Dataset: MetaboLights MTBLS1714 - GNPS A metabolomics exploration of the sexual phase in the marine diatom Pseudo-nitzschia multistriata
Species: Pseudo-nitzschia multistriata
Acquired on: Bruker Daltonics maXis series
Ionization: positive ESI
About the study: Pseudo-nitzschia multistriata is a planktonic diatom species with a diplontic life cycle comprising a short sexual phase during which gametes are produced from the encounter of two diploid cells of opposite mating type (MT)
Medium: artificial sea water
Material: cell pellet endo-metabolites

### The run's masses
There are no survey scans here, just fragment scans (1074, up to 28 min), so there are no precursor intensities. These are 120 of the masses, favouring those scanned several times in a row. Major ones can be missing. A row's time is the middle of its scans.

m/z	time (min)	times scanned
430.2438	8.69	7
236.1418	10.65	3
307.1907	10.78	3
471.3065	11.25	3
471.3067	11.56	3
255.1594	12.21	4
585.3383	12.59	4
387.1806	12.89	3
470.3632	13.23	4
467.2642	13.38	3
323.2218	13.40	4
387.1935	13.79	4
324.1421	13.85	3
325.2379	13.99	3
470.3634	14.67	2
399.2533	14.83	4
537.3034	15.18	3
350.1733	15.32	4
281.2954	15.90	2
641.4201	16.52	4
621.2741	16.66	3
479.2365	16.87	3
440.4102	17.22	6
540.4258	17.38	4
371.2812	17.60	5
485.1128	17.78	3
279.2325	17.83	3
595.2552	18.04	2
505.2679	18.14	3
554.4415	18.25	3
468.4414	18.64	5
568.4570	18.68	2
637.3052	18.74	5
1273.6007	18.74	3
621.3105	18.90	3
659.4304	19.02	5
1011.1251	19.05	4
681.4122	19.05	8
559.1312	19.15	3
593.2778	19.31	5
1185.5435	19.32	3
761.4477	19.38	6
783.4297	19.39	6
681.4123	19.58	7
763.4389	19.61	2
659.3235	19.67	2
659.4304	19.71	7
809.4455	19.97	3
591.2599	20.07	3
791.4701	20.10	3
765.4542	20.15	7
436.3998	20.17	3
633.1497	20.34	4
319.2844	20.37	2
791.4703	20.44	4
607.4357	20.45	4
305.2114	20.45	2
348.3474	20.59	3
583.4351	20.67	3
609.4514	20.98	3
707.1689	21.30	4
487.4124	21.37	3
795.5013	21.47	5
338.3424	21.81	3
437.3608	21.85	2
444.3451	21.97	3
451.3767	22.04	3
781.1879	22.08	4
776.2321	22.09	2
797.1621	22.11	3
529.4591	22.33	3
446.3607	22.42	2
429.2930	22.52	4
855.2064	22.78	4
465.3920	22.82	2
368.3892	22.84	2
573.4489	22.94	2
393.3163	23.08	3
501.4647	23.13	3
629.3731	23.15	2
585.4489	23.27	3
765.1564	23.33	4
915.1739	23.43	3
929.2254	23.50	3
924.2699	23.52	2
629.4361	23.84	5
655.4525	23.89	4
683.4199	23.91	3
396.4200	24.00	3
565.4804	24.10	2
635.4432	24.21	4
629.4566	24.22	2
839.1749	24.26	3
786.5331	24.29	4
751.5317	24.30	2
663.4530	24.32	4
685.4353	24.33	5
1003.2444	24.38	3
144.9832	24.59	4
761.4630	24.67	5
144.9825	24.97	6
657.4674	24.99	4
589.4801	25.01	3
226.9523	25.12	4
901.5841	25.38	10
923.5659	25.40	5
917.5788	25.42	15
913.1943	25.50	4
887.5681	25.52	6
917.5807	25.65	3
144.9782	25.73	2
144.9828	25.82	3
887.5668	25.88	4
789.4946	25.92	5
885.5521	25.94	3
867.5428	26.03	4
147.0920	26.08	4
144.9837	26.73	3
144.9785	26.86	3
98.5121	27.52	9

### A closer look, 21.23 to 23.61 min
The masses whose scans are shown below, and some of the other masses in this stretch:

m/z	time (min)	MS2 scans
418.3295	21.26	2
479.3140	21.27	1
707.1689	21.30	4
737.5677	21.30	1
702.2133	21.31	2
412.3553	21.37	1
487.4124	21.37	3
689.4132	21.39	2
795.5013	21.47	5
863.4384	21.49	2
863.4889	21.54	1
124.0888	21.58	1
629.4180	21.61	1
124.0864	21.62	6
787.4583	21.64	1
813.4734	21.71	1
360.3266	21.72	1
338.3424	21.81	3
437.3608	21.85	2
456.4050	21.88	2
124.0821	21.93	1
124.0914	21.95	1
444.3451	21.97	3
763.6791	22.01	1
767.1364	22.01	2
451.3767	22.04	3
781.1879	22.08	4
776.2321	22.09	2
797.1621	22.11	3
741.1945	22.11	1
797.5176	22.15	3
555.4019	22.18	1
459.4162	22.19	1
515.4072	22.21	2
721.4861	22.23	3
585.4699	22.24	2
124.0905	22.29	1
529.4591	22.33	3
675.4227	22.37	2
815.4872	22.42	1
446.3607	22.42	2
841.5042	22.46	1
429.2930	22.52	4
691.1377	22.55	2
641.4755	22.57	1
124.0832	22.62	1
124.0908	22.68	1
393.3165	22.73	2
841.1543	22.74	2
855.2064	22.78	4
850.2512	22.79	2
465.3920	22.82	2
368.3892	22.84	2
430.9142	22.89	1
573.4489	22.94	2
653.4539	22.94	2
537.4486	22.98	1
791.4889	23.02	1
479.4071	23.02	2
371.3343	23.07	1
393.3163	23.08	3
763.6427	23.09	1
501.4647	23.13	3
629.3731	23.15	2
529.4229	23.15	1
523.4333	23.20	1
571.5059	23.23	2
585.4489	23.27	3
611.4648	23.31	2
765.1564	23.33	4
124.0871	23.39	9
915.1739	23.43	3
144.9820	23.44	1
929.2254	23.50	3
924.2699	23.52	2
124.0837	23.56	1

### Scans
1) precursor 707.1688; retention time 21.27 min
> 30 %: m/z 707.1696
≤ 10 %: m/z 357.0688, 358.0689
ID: Reads as siloxane background ion. A better scan would help confirm this. (p = 0.93)

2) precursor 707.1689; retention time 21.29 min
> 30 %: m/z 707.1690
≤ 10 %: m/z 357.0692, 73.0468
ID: Reads as siloxane background ion. (p = 0.95)

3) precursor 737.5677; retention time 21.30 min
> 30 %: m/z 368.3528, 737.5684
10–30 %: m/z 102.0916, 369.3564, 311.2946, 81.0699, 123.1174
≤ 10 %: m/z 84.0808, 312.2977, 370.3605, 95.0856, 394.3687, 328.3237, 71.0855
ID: By mass alone: 123.1174 C9H15+, 102.0916 C5H12NO+, 84.0808 C5H10N+, 81.0699 C6H9+. Formula: undetermined. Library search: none.

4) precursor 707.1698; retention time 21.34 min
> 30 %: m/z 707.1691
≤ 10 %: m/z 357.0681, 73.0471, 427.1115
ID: Reads as siloxane background ion. A better scan would help confirm this. (p = 0.93)

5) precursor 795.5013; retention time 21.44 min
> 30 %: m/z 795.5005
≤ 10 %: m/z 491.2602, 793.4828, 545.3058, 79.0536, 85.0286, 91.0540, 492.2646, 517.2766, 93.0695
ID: By mass alone: 93.0695 C7H9+, 91.0540 C7H7+, 85.0286 C4H5O2+, 79.0536 C6H7+. Commonly read as 91.0540 (benzyl or tropylium), though other structures fit. Formula: undetermined. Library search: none.

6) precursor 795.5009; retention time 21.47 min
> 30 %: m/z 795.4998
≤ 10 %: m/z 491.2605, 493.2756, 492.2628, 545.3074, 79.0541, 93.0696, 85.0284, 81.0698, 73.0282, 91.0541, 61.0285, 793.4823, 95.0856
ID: By mass alone: 95.0856 C7H11+, 93.0696 C7H9+, 91.0541 C7H7+, 85.0284 C4H5O2+, 81.0698 C6H9+, 79.0541 C6H7+, 73.0282 C3H5O2+, 61.0285 C2H5O2+. Commonly read as 91.0541 (benzyl or tropylium), though other structures fit. Formula: undetermined. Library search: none.

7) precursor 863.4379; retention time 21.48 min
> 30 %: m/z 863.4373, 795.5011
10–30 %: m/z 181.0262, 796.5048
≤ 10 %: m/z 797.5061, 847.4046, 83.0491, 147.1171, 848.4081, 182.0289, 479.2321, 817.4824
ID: By mass alone: 147.1171 C11H15+, 83.0491 C5H7O+. Formula: undetermined. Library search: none.

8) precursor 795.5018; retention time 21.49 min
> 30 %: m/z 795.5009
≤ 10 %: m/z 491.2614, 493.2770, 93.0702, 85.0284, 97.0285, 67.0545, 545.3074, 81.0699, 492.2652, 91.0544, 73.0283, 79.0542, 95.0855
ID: By mass alone: 97.0285 C5H5O2+, 95.0855 C7H11+, 93.0702 C7H9+, 91.0544 C7H7+, 85.0284 C4H5O2+, 81.0699 C6H9+, 79.0542 C6H7+, 73.0283 C3H5O2+, 67.0545 C5H7+. Commonly read as 91.0544 (benzyl or tropylium), though other structures fit. Formula: undetermined. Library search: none.

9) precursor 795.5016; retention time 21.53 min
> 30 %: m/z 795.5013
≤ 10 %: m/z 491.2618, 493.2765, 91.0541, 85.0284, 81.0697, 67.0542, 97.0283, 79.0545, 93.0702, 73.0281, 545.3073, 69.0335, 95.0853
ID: By mass alone: 95.0853 C7H11+, 93.0702 C7H9+, 91.0541 C7H7+, 85.0284 C4H5O2+, 81.0697 C6H9+, 79.0545 C6H7+, 73.0281 C3H5O2+, 69.0335 C4H5O+, 67.0542 C5H7+. Commonly read as 91.0541 (benzyl or tropylium), though other structures fit. Formula: undetermined. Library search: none.

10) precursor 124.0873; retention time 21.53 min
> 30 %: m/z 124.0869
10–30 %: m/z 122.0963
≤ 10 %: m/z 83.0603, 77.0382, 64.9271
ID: Ion formula probably C6H10N3+.

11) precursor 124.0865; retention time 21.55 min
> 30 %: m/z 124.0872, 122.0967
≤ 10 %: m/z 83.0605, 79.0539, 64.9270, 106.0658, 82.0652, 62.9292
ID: The ion is C6H10N3+. A better scan would help confirm this.

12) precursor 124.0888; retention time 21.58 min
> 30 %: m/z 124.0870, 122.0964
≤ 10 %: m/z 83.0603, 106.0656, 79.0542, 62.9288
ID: Ion C6H10N3+, likely [M+H]+ of C6H9N3; structure open.

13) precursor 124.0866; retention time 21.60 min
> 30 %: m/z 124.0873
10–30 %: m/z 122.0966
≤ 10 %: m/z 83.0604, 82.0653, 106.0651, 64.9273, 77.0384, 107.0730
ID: Ion formula probably C6H10N3+.

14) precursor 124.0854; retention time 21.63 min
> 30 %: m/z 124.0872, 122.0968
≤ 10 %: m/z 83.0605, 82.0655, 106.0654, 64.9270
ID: Ion C6H10N3+, likely [M+H]+ of C6H9N3; structure open.

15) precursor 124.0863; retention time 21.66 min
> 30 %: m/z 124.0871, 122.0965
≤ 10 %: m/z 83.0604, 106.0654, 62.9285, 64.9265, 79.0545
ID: By mass alone: 83.0604 C4H7N2+, 79.0545 C6H7+. Formula: undetermined. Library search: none.

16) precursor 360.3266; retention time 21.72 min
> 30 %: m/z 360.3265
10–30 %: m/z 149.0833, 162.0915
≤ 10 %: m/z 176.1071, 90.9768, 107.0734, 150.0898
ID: Ion formula probably C24H42NO+. (p = 0.66).
Peaks: 360.3265 = precursor; 176.1071 = C11H14NO+; 162.0915 = C10H12NO+; 149.0833 = C9H11NO+•; 107.0734 = C7H9N+•

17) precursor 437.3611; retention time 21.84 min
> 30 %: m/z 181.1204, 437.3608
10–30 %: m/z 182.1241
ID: Ion C25H50NaO4+, likely [M+Na]+ of C25H50O4; structure open. (p = 0.76).
Peaks: 437.3608 = precursor; 181.1204 = C9H18NaO2+

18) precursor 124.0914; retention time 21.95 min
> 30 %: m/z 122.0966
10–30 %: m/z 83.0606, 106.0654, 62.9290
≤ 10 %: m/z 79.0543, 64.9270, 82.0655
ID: Formula: undetermined. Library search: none.

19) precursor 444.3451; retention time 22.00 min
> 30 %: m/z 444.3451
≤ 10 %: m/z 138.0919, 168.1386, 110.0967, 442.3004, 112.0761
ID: By mass alone: 168.1386 C10H18NO+, 138.0919 C8H12NO+, 112.0761 C6H10NO+, 110.0967 C7H12N+. Formula: undetermined. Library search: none.

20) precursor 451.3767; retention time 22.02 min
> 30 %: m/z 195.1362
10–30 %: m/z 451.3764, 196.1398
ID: Ion formula probably C26H52NaO4+. (p = 0.53).
Peaks: 451.3764 = precursor; 195.1362 = C10H20NaO2+

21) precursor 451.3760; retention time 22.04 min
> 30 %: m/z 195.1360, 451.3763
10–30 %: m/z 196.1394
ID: Ion formula probably C26H52NaO4+. (p = 0.53).
Peaks: 451.3763 = precursor; 195.1360 = C10H20NaO2+

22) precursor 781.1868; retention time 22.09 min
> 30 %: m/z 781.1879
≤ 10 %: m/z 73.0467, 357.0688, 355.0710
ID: Reads as siloxane background ion. (p = 0.95)

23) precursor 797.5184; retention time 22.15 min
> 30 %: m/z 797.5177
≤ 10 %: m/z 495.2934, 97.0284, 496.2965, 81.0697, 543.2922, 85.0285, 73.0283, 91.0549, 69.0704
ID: By mass alone: 97.0284 C5H5O2+, 91.0549 C7H7+, 85.0285 C4H5O2+, 81.0697 C6H9+, 73.0283 C3H5O2+, 69.0704 C5H9+. Commonly read as 91.0549 (benzyl or tropylium), though other structures fit. Formula: undetermined. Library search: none.

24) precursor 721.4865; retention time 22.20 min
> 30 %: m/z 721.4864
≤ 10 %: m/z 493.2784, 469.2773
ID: Ion formula probably C39H70NaO10+. (p = 0.73).
Peaks: 721.4864 = precursor; 493.2784 = C25H42NaO8+; 469.2773 = C23H42NaO8+

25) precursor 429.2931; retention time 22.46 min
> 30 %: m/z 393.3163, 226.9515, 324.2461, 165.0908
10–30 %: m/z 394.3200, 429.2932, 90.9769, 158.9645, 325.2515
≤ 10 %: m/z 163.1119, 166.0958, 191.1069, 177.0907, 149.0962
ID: Losses from the precursor: HCl to 393.3163. By mass alone: 163.1119 C11H15O+. Formula: undetermined. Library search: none.

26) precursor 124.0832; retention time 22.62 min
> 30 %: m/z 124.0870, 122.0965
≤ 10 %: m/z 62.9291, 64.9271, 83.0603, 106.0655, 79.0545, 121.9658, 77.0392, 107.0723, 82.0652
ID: Formula: undetermined. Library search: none.

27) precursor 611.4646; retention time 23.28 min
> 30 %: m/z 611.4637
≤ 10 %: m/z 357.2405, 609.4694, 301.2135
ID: Ion formula probably C37H64NaO5+.
Peaks: 611.4637 = precursor; 357.2405 = C21H34NaO3+; 301.2135 = C18H30NaO2+

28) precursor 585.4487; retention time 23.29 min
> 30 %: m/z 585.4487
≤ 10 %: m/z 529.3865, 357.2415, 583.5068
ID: Ion formula probably C35H62NaO5+. (p = 0.64).
Peaks: 585.4487 = precursor; 529.3865 = C31H54NaO5+; 357.2415 = C21H34NaO3+

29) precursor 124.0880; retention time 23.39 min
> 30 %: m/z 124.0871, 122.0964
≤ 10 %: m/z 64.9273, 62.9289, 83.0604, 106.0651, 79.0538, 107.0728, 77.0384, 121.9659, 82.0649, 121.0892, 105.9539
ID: By mass alone: 83.0604 C4H7N2+, 79.0538 C6H7+. Formula: undetermined. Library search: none.

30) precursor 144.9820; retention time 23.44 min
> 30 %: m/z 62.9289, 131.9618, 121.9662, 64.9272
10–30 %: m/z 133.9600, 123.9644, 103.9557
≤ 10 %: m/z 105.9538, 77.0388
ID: Reads as inorganic or metal-containing ion. (p = 0.80)

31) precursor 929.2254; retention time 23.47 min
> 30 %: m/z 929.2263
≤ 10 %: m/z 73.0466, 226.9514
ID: Reads as siloxane background ion. (p = 0.95)

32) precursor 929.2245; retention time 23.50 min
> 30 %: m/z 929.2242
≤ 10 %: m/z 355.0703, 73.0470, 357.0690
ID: Reads as siloxane background ion. (p = 0.95)

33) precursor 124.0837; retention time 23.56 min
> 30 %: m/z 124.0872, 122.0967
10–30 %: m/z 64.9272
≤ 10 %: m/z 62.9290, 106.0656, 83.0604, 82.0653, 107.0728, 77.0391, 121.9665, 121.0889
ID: Formula: undetermined. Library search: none.

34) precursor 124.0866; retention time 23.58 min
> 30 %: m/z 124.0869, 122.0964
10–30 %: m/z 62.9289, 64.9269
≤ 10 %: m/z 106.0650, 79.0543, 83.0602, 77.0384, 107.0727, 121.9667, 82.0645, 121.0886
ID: Ion formula probably C6H10N3+. This spectrum alone may not be enough to confirm it.

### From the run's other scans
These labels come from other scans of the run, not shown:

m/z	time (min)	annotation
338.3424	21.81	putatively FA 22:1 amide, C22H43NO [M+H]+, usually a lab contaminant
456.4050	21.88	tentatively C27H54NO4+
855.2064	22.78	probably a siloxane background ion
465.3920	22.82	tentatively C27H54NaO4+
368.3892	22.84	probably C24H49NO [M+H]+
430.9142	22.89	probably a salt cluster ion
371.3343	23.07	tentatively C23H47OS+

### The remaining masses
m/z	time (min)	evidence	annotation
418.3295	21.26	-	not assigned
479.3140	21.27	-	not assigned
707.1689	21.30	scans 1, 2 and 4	probably a siloxane background ion
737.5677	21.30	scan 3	not assigned
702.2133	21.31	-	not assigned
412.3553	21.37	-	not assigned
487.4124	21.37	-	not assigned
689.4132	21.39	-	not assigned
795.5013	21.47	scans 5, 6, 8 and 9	not assigned
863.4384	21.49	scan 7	not assigned
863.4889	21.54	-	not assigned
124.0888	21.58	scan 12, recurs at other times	probably C6H9N3 [M+H]+ (perhaps background, or a peak's tail)
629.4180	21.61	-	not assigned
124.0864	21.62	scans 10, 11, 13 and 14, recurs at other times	probably C6H9N3 [M+H]+ (perhaps background, or a peak's tail)
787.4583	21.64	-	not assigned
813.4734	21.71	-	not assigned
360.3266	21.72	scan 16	tentatively C24H42NO+
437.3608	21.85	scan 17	probably C25H50O4 [M+Na]+
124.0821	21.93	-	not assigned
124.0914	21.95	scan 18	not assigned
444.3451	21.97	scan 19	not assigned
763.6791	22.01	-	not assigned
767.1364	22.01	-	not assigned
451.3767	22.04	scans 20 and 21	tentatively C26H52NaO4+
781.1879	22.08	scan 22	probably a siloxane background ion
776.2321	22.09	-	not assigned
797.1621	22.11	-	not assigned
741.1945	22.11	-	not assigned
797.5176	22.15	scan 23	not assigned
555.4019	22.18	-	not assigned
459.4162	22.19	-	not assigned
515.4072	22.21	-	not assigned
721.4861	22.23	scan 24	tentatively C39H70NaO10+
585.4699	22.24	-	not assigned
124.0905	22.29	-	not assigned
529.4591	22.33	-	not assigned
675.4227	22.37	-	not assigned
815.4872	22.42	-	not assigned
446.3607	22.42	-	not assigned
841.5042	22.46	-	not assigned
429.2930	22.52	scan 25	not assigned
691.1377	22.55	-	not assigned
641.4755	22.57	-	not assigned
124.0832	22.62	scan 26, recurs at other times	not assigned (perhaps background, or a peak's tail)
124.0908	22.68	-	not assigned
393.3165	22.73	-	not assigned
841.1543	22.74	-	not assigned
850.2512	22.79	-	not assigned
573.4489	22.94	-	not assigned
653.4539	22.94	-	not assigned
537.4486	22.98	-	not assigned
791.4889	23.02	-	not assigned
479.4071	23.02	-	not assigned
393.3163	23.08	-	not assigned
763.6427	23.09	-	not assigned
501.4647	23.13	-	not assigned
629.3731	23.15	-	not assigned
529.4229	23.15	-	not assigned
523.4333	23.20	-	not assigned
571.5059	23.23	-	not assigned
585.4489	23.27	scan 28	tentatively C35H62NaO5+
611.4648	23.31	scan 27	tentatively C37H64NaO5+
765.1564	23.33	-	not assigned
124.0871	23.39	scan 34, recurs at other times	tentatively C6H10N3+ (perhaps background, or a peak's tail)
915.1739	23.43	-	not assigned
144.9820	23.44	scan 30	probably an inorganic or metal-containing ion
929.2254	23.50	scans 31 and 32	probably a siloxane background ion
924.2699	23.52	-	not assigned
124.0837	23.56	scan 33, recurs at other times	not assigned (perhaps background, or a peak's tail)